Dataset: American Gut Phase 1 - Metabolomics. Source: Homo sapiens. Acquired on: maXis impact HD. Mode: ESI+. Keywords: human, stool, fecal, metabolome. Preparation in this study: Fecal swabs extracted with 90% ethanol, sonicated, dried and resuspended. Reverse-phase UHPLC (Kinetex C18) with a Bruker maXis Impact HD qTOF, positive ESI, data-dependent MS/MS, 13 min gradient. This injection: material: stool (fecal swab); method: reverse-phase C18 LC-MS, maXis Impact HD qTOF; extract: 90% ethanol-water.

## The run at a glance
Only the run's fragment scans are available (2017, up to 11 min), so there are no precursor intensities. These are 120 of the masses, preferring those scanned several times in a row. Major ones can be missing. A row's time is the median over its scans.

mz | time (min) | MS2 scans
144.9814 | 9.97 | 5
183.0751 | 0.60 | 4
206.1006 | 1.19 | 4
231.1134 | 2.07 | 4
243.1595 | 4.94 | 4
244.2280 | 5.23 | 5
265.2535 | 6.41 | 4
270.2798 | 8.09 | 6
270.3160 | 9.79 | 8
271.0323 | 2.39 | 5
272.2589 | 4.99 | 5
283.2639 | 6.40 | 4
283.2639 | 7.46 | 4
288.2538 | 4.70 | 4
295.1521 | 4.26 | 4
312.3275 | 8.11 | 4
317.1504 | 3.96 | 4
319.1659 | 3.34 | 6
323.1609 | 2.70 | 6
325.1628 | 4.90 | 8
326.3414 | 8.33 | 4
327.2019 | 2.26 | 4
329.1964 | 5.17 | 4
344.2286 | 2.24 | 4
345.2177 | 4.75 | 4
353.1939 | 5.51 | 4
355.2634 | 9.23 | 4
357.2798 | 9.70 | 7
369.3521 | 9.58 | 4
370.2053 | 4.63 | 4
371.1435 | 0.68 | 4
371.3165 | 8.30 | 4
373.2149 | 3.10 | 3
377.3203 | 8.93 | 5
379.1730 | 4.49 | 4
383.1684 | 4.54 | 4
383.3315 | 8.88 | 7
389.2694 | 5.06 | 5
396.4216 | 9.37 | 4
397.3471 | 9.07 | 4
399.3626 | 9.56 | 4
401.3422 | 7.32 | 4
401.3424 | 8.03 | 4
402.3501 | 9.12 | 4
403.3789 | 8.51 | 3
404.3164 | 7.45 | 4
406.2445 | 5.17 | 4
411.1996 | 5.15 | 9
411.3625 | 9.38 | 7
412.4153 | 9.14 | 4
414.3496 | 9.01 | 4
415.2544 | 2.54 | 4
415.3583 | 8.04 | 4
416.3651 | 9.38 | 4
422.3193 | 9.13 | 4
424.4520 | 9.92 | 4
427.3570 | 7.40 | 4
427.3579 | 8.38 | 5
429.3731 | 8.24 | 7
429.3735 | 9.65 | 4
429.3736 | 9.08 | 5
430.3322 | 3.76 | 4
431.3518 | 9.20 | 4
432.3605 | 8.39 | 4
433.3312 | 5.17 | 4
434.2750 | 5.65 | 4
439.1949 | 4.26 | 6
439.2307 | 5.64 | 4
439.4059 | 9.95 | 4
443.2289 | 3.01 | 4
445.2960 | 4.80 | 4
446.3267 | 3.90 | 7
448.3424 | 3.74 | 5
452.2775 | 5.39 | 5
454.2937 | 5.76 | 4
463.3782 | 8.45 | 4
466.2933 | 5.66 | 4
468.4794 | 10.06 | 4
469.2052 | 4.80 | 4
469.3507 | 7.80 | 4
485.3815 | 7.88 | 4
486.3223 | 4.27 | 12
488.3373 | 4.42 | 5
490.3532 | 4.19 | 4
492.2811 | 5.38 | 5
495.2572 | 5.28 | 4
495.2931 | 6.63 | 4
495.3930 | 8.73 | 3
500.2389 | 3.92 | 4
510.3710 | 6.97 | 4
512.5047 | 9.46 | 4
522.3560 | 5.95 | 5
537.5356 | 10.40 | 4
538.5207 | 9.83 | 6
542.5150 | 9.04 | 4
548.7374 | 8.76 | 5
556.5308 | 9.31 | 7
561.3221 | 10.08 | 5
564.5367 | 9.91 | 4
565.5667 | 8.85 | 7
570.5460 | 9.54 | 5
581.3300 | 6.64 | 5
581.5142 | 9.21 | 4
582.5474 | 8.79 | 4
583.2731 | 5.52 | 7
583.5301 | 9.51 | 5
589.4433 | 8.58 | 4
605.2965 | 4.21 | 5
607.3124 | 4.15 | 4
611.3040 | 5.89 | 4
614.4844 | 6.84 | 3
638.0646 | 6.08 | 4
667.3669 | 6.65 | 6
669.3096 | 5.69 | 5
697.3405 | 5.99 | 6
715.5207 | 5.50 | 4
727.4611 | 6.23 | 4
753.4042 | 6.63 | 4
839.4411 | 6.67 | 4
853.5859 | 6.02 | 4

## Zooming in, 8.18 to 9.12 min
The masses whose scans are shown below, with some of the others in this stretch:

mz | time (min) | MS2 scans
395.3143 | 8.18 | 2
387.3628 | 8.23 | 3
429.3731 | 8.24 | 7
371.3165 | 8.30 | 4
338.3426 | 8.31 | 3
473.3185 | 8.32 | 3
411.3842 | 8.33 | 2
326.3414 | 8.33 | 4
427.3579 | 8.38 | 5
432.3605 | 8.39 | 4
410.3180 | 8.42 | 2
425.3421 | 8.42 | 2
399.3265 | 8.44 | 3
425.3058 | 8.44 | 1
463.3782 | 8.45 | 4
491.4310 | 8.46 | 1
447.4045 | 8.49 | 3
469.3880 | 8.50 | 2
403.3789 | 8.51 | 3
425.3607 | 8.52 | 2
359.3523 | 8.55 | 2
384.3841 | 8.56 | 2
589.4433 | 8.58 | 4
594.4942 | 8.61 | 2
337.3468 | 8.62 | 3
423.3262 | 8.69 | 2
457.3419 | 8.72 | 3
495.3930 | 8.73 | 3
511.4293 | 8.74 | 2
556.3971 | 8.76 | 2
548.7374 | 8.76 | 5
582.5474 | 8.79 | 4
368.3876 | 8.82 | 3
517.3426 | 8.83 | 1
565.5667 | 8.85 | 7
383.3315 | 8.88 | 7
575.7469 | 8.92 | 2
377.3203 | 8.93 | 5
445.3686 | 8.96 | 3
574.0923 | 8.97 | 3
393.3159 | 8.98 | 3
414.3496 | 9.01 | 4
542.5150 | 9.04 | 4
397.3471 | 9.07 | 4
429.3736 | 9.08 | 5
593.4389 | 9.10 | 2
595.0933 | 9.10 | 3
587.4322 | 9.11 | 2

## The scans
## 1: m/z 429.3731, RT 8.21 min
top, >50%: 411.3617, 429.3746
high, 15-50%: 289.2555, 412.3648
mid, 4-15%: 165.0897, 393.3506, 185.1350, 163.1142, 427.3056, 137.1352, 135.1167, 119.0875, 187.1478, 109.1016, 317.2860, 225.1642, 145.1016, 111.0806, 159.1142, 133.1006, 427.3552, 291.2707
Ion formula C29H49O2+; adduct and structure open.
Annotated peaks: 109.1016 C8H13+ | 111.0806 C7H11O+ | 133.1006 C10H13+ | 135.1167 C10H15+ | 145.1016 C11H13+ | 187.1478 C14H19+ | 225.1642 C17H21+ | 317.2860 C22H37O+ | 411.3617 C29H47O+ loss of H2O | 429.3746 C29H49O2+ (precursor)

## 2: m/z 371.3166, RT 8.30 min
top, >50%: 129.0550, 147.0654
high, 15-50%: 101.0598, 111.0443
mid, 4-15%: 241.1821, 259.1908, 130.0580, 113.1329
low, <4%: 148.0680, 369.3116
Putatively Di(2-ethylhexyl) adipate (C22H42O4, [M+H]+): CCCCC(CC)COC(=O)CCCCC(=O)OCC(CC)CCCC. Belongs to Lipids and lipid-like molecules > Fatty Acyls.
Annotated peaks: 101.0598 C5H9O2+ | 111.0443 C6H7O2+ | 129.0550 C6H9O3+ | 147.0654 C6H11O4+ | 259.1908 C14H27O4+

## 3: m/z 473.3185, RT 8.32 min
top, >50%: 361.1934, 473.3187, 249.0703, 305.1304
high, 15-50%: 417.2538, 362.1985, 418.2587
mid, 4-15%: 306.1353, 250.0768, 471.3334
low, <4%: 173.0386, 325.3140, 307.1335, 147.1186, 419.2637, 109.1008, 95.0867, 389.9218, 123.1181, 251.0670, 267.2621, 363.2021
Likely formula C29H45O3P ([M+H]+, ion C29H46O3P+). Class: Benzene and substituted derivatives.
Annotated peaks: 305.1304 C17H22O3P+ | 361.1934 C21H30O3P+ | 473.3187 C29H46O3P+ (precursor)
Possible structures for C29H45O3P [M+H]+ (probability): 25% CC(C)(C)c1ccc(OP(C)(=O)Oc2ccc(C(C)(C)C)cc2C(C)(C)C)c(C(C)(C)C)c1 | 14% bis(2,4-ditert-butylphenyl) methyl phosphite, COP(Oc1ccc(C(C)(C)C)cc1C(C)(C)C)Oc1ccc(C(C)(C)C)cc1C(C)(C)C | 11% Cc1cc(C(C)(C)C)c(OP(O)Oc2ccc(C(C)(C)C)cc2C(C)(C)C)c(C(C)(C)C)c1 | 50% something else

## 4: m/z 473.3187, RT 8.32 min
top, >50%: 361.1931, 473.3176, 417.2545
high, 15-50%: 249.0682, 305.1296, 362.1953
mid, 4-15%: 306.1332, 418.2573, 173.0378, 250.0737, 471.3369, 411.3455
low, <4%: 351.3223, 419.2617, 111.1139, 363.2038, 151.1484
Likely formula C29H45O3P ([M+H]+, ion C29H46O3P+). Class: Benzene and substituted derivatives.
Annotated peaks: 249.0682 C13H14O3P+ | 361.1931 C21H30O3P+ | 473.3176 C29H46O3P+ (precursor)
Possible structures for C29H45O3P [M+H]+ (probability): 25% CC(C)(C)c1ccc(OP(C)(=O)Oc2ccc(C(C)(C)C)cc2C(C)(C)C)c(C(C)(C)C)c1 | 14% bis(2,4-ditert-butylphenyl) methyl phosphite, COP(Oc1ccc(C(C)(C)C)cc1C(C)(C)C)Oc1ccc(C(C)(C)C)cc1C(C)(C)C | 11% Cc1cc(C(C)(C)C)c(OP(O)Oc2ccc(C(C)(C)C)cc2C(C)(C)C)c(C(C)(C)C)c1 | 50% something else

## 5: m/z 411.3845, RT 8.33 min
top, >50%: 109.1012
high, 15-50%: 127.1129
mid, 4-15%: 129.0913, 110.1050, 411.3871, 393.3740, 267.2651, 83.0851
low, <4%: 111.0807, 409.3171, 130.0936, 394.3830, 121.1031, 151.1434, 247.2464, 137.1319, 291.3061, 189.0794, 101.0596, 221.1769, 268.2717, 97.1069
Ion formula C26H51O3+; adduct and structure open. Class: Fatty Acyls.
Annotated peaks: 83.0851 C6H11+ | 109.1012 C8H13+ | 127.1129 C8H15O+ | 129.0913 C7H13O2+ | 393.3740 C26H49O2+ loss of H2O | 411.3871 C26H51O3+ (precursor)

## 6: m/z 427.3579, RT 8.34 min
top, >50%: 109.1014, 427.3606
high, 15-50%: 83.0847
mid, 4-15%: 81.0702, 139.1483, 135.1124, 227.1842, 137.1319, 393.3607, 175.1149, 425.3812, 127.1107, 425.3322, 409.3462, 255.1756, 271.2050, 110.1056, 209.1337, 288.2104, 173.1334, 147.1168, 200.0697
Ion formula C29H47O2+; adduct and structure open.
Annotated peaks: 81.0702 C6H9+ | 109.1014 C8H13+ | 137.1319 C10H17+ | 139.1483 C10H19+ | 147.1168 C11H15+ | 173.1334 C13H17+ | 209.1337 C16H17+ | 255.1756 C18H23O+ | 409.3462 C29H45O+ loss of H2O | 427.3606 C29H47O2+ (precursor)
Possible structures for C29H46O2 [M+H]+ (probability): 5% CC(C)=CCCC(C)C1CCC2C3C(O)C=C4C(C)(CCC(O)C45CC5)C3CCC12C | 5% CC(=CCCC(C)C1CCC2C3CC=C4C(C)(C)C(=O)CCC4(C)C3CCC12C)CO | 4% CC(C)=CC(O)CC(C)C1CCC2C3CC=C4C(C)(C)C(=O)CCC4(C)C3CCC12C | 86% something else

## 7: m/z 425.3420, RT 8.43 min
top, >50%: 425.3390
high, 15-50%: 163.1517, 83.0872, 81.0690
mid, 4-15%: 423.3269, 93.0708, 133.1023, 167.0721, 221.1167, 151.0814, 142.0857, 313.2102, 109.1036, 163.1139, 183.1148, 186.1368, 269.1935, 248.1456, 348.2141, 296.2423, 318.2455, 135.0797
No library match. No confident formula. Low-mass fragments fit 93.0708 C7H9+.

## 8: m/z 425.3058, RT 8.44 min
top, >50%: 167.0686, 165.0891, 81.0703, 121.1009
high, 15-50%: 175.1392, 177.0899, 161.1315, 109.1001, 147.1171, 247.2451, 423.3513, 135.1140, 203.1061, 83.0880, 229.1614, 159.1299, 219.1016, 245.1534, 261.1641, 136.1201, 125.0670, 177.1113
Tentative composition C28H41O3+.

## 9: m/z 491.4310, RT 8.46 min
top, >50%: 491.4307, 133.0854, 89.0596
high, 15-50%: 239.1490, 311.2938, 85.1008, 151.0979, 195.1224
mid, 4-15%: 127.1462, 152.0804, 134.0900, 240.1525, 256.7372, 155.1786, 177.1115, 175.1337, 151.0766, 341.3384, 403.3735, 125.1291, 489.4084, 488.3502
Likely formula C28H58O6 ([M+H]+, ion C28H59O6+). Class: Organooxygen compounds.
Annotated peaks: 85.1008 C6H13+ | 151.0766 C9H11O2+ | 175.1337 C9H19O3+ | 195.1224 C8H19O5+ | 239.1490 C10H23O6+ | 491.4307 C28H59O6+ (precursor)
Possible structures for C28H58O6 [M+H]+ (probability): 46% 2-[2-[2-[2-(2-octadecoxyethoxy)ethoxy]ethoxy]ethoxy]ethanol, CCCCCCCCCCCCCCCCCCOCCOCCOCCOCCOCCO | 54% something else

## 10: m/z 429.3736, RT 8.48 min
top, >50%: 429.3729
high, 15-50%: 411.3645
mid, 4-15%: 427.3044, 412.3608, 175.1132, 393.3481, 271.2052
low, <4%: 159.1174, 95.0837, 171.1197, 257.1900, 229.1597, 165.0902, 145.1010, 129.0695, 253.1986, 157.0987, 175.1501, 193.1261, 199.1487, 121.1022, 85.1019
Ion formula C29H49O2+; adduct and structure open.
Annotated peaks: 85.1019 C6H13+ | 121.1022 C9H13+ | 129.0695 C10H9+ | 145.1010 C11H13+ | 159.1174 C12H15+ | 175.1132 C12H15O+ | 199.1487 C15H19+ | 229.1597 C16H21O+ | 257.1900 C18H25O+ | 411.3645 C29H47O+ loss of H2O | 429.3729 C29H49O2+ (precursor)

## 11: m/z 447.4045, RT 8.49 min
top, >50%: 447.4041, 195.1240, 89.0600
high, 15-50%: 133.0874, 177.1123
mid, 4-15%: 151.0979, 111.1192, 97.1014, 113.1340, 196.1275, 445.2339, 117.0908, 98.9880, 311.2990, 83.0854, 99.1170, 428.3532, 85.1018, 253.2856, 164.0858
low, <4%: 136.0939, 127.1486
Likely formula C26H54O5 ([M+H]+, ion C26H55O5+).
Annotated peaks: 83.0854 C6H11+ | 85.1018 C6H13+ | 97.1014 C7H13+ | 99.1170 C7H15+ | 117.0908 C6H13O2+ | 127.1486 C9H19+ | 195.1240 C8H19O5+ | 447.4041 C26H55O5+ (precursor)
Possible structures for C26H54O5 [M+H]+ (probability): 49% 2-[2-[2-(2-octadecoxyethoxy)ethoxy]ethoxy]ethanol, CCCCCCCCCCCCCCCCCCOCCOCCOCCOCCO | 51% something else

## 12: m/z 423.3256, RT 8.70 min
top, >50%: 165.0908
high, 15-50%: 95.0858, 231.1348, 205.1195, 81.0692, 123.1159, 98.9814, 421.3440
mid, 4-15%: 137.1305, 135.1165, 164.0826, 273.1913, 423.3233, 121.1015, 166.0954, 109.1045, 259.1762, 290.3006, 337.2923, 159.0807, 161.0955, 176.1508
Ion formula C29H43O2+; adduct and structure open. Class: Prenol lipids.
Annotated peaks: 81.0692 C6H9+ | 95.0858 C7H11+ | 121.1015 C9H13+ | 135.1165 C10H15+ | 159.0807 C11H11O+ | 165.0908 C10H13O2+ | 423.3233 C29H43O2+ (precursor)

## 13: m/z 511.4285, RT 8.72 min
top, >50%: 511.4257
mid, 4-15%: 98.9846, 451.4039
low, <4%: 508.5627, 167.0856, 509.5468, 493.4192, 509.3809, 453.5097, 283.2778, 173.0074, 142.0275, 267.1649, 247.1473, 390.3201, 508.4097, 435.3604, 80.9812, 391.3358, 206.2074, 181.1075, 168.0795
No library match. No confident formula. Neutral losses: H2O to 493.4192.

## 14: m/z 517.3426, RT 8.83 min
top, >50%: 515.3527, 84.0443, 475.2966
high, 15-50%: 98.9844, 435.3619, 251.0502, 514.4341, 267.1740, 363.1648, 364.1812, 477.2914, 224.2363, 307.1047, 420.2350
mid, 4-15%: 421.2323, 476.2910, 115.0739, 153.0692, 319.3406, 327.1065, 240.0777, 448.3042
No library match. No confident formula. Neutral losses: C3H6 to 475.2966. Low-mass fragments fit 84.0443 C4H6NO+. Commonly read as 84.0443 (glutamate or glutamine fragment), though other structures fit.

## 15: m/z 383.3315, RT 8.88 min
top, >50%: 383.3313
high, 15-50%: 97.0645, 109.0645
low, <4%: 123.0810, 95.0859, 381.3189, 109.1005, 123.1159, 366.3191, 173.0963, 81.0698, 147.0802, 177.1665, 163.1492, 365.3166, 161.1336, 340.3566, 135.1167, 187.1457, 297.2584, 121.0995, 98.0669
Ion formula C27H43O+; adduct and structure open. Class: Steroids and steroid derivatives.
Annotated peaks: 81.0698 C6H9+ | 95.0859 C7H11+ | 97.0645 C6H9O+ | 109.0645 C7H9O+ | 109.1005 C8H13+ | 123.0810 C8H11O+ | 135.1167 C10H15+ | 147.0802 C10H11O+ | 161.1336 C12H17+ | 163.1492 C12H19+ | 173.0963 C12H13O+ | 297.2584 C22H33+ loss of C5H10O | 383.3313 C27H43O+ (precursor)

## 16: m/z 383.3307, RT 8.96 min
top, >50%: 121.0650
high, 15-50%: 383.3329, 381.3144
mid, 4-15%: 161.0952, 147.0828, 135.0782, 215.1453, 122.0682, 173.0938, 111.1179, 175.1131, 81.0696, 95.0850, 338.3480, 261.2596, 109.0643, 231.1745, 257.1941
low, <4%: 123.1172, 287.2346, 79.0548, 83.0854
Ion formula C27H43O+; adduct and structure open.
Annotated peaks: 81.0696 C6H9+ | 95.0850 C7H11+ | 109.0643 C7H9O+ | 111.1179 C8H15+ | 121.0650 C8H9O+ | 175.1131 C12H15O+ | 231.1745 C16H23O+ | 383.3329 C27H43O+ (precursor)

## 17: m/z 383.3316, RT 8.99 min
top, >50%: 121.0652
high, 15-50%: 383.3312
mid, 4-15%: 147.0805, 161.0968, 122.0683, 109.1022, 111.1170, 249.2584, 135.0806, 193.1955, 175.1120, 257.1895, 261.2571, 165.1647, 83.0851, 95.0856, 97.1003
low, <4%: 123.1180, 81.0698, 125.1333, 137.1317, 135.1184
Ion formula C27H43O+; adduct and structure open.
Annotated peaks: 83.0851 C6H11+ | 95.0856 C7H11+ | 109.1022 C8H13+ | 111.1170 C8H15+ | 121.0652 C8H9O+ | 135.0806 C9H11O+ | 147.0805 C10H11O+ | 161.0968 C11H13O+ | 165.1647 C12H21+ | 175.1120 C12H15O+ | 193.1955 C14H25+ | 249.2584 C18H33+ | 383.3312 C27H43O+ (precursor)

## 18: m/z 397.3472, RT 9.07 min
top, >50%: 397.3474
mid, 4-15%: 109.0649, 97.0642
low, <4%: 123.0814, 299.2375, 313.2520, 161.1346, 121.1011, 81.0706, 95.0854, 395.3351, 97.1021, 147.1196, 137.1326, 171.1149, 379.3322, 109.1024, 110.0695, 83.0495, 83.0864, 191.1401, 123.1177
Likely formula C28H44O ([M+H]+, ion C28H45O+). Class: Steroids and steroid derivatives.
Annotated peaks: 81.0706 C6H9+ | 83.0495 C5H7O+ | 83.0864 C6H11+ | 95.0854 C7H11+ | 97.0642 C6H9O+ | 97.1021 C7H13+ | 109.0649 C7H9O+ | 109.1024 C8H13+ | 121.1011 C9H13+ | 123.0814 C8H11O+ | 123.1177 C9H15+ | 137.1326 C10H17+ | 299.2375 C21H31O+ loss of C7H14 | 397.3474 C28H45O+ (precursor)

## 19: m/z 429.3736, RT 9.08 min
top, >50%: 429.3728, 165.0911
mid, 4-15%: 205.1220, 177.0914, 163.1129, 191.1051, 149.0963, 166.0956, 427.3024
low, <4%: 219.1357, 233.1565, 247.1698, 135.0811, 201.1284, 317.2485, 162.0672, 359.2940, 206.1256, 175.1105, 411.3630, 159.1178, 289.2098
Ion formula C29H49O2+; adduct and structure open. Class: Prenol lipids.
Annotated peaks: 135.0811 C9H11O+ | 149.0963 C10H13O+ | 163.1129 C11H15O+ | 165.0911 C10H13O2+ | 177.0914 C11H13O2+ | 201.1284 C14H17O+ | 205.1220 C13H17O2+ | 247.1698 C16H23O2+ | 317.2485 C21H33O2+ | 359.2940 C24H39O2+ loss of C5H10 | 429.3728 C29H49O2+ (precursor)
Possible structures for C29H48O2 [M+H]+ (probability): 26% Cc1c(C)c2c(c(C)c1O)CCC(C)(C=CCC(C)CCCC(C)CCCC(C)C)O2 | 74% something else

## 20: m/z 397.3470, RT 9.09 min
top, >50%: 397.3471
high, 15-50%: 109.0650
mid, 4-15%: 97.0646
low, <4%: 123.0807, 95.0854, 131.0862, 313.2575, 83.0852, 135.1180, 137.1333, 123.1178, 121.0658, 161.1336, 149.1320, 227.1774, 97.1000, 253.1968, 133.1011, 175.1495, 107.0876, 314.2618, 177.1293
Likely formula C28H44O ([M+H]+, ion C28H45O+). Class: Steroids and steroid derivatives.
Annotated peaks: 83.0852 C6H11+ | 95.0854 C7H11+ | 97.0646 C6H9O+ | 109.0650 C7H9O+ | 121.0658 C8H9O+ | 123.0807 C8H11O+ | 123.1178 C9H15+ | 131.0862 C10H11+ | 133.1011 C10H13+ | 135.1180 C10H15+ | 137.1333 C10H17+ | 149.1320 C11H17+ | 161.1336 C12H17+ | 175.1495 C13H19+ | 253.1968 C19H25+ | 397.3471 C28H45O+ (precursor)

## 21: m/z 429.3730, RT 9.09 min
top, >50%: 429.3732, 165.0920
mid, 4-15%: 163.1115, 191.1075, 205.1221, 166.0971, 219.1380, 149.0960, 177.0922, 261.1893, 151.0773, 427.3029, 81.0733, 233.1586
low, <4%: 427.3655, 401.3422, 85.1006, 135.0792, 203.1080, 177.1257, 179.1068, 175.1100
Ion formula C29H49O2+; adduct and structure open. Class: Prenol lipids.
Annotated peaks: 85.1006 C6H13+ | 149.0960 C10H13O+ | 163.1115 C11H15O+ | 165.0920 C10H13O2+ | 177.0922 C11H13O2+ | 179.1068 C11H15O2+ | 191.1075 C12H15O2+ | 203.1080 C13H15O2+ | 205.1221 C13H17O2+ | 219.1380 C14H19O2+ | 401.3422 C27H45O2+ loss of C2H4 | 429.3732 C29H49O2+ (precursor)
Possible structures for C29H48O2 [M+H]+ (probability): 26% Cc1c(C)c2c(c(C)c1O)CCC(C)(C=CCC(C)CCCC(C)CCCC(C)C)O2 | 74% something else

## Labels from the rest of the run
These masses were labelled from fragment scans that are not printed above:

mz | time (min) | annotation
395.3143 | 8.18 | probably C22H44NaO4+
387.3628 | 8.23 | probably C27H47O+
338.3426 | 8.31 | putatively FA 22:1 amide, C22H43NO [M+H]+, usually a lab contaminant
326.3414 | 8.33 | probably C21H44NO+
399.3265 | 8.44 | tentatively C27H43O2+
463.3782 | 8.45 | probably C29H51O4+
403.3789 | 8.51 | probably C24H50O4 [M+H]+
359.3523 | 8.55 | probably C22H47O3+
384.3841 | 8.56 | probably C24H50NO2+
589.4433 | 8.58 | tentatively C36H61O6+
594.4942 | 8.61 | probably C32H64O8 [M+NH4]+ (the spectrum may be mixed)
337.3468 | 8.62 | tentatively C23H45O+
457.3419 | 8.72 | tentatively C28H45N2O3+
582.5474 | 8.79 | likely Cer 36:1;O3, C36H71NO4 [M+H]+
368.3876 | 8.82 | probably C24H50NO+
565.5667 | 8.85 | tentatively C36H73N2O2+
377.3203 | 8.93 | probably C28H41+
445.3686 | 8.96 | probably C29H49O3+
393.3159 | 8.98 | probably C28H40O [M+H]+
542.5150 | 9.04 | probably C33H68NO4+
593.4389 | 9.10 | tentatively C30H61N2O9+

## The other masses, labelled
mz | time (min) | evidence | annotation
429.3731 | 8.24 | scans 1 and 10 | C29H49O2+
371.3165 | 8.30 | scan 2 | putatively Di(2-ethylhexyl) adipate, C22H42O4 [M+H]+, usually a lab contaminant
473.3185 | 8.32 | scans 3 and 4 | probably C29H45O3P [M+H]+
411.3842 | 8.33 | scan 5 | C26H51O3+
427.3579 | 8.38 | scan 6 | C29H47O2+
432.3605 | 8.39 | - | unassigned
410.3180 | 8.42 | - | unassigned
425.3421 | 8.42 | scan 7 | unassigned
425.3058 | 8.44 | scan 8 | tentatively C28H41O3+
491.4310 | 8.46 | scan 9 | probably C28H58O6 [M+H]+
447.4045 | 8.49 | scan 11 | probably C26H54O5 [M+H]+
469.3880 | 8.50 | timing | probably [M+Na]+ of the molecule that gives 447.4045 (C26H54O5)
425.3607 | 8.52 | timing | probably [M+Na]+ of the molecule that gives 403.3789 (C24H50O4)
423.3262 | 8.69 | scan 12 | C29H43O2+
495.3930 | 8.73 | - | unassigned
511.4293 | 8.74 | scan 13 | unassigned
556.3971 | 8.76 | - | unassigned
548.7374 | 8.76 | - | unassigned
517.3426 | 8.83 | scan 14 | unassigned
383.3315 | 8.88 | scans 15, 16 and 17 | C27H43O+
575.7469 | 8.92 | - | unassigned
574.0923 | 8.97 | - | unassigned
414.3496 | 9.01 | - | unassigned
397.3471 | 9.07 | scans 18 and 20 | probably C28H44O [M+H]+
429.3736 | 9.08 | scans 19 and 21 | C29H49O2+
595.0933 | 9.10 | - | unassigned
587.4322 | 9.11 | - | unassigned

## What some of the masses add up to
- At 8.49 min, 2 masses probably come from one molecule, C26H54O5: 447.4045 [M+H]+ and 469.3880 [M+Na]+.
- At 8.51 min, 2 masses probably come from one molecule, C24H50O4: 403.3789 [M+H]+ and 425.3607 [M+Na]+.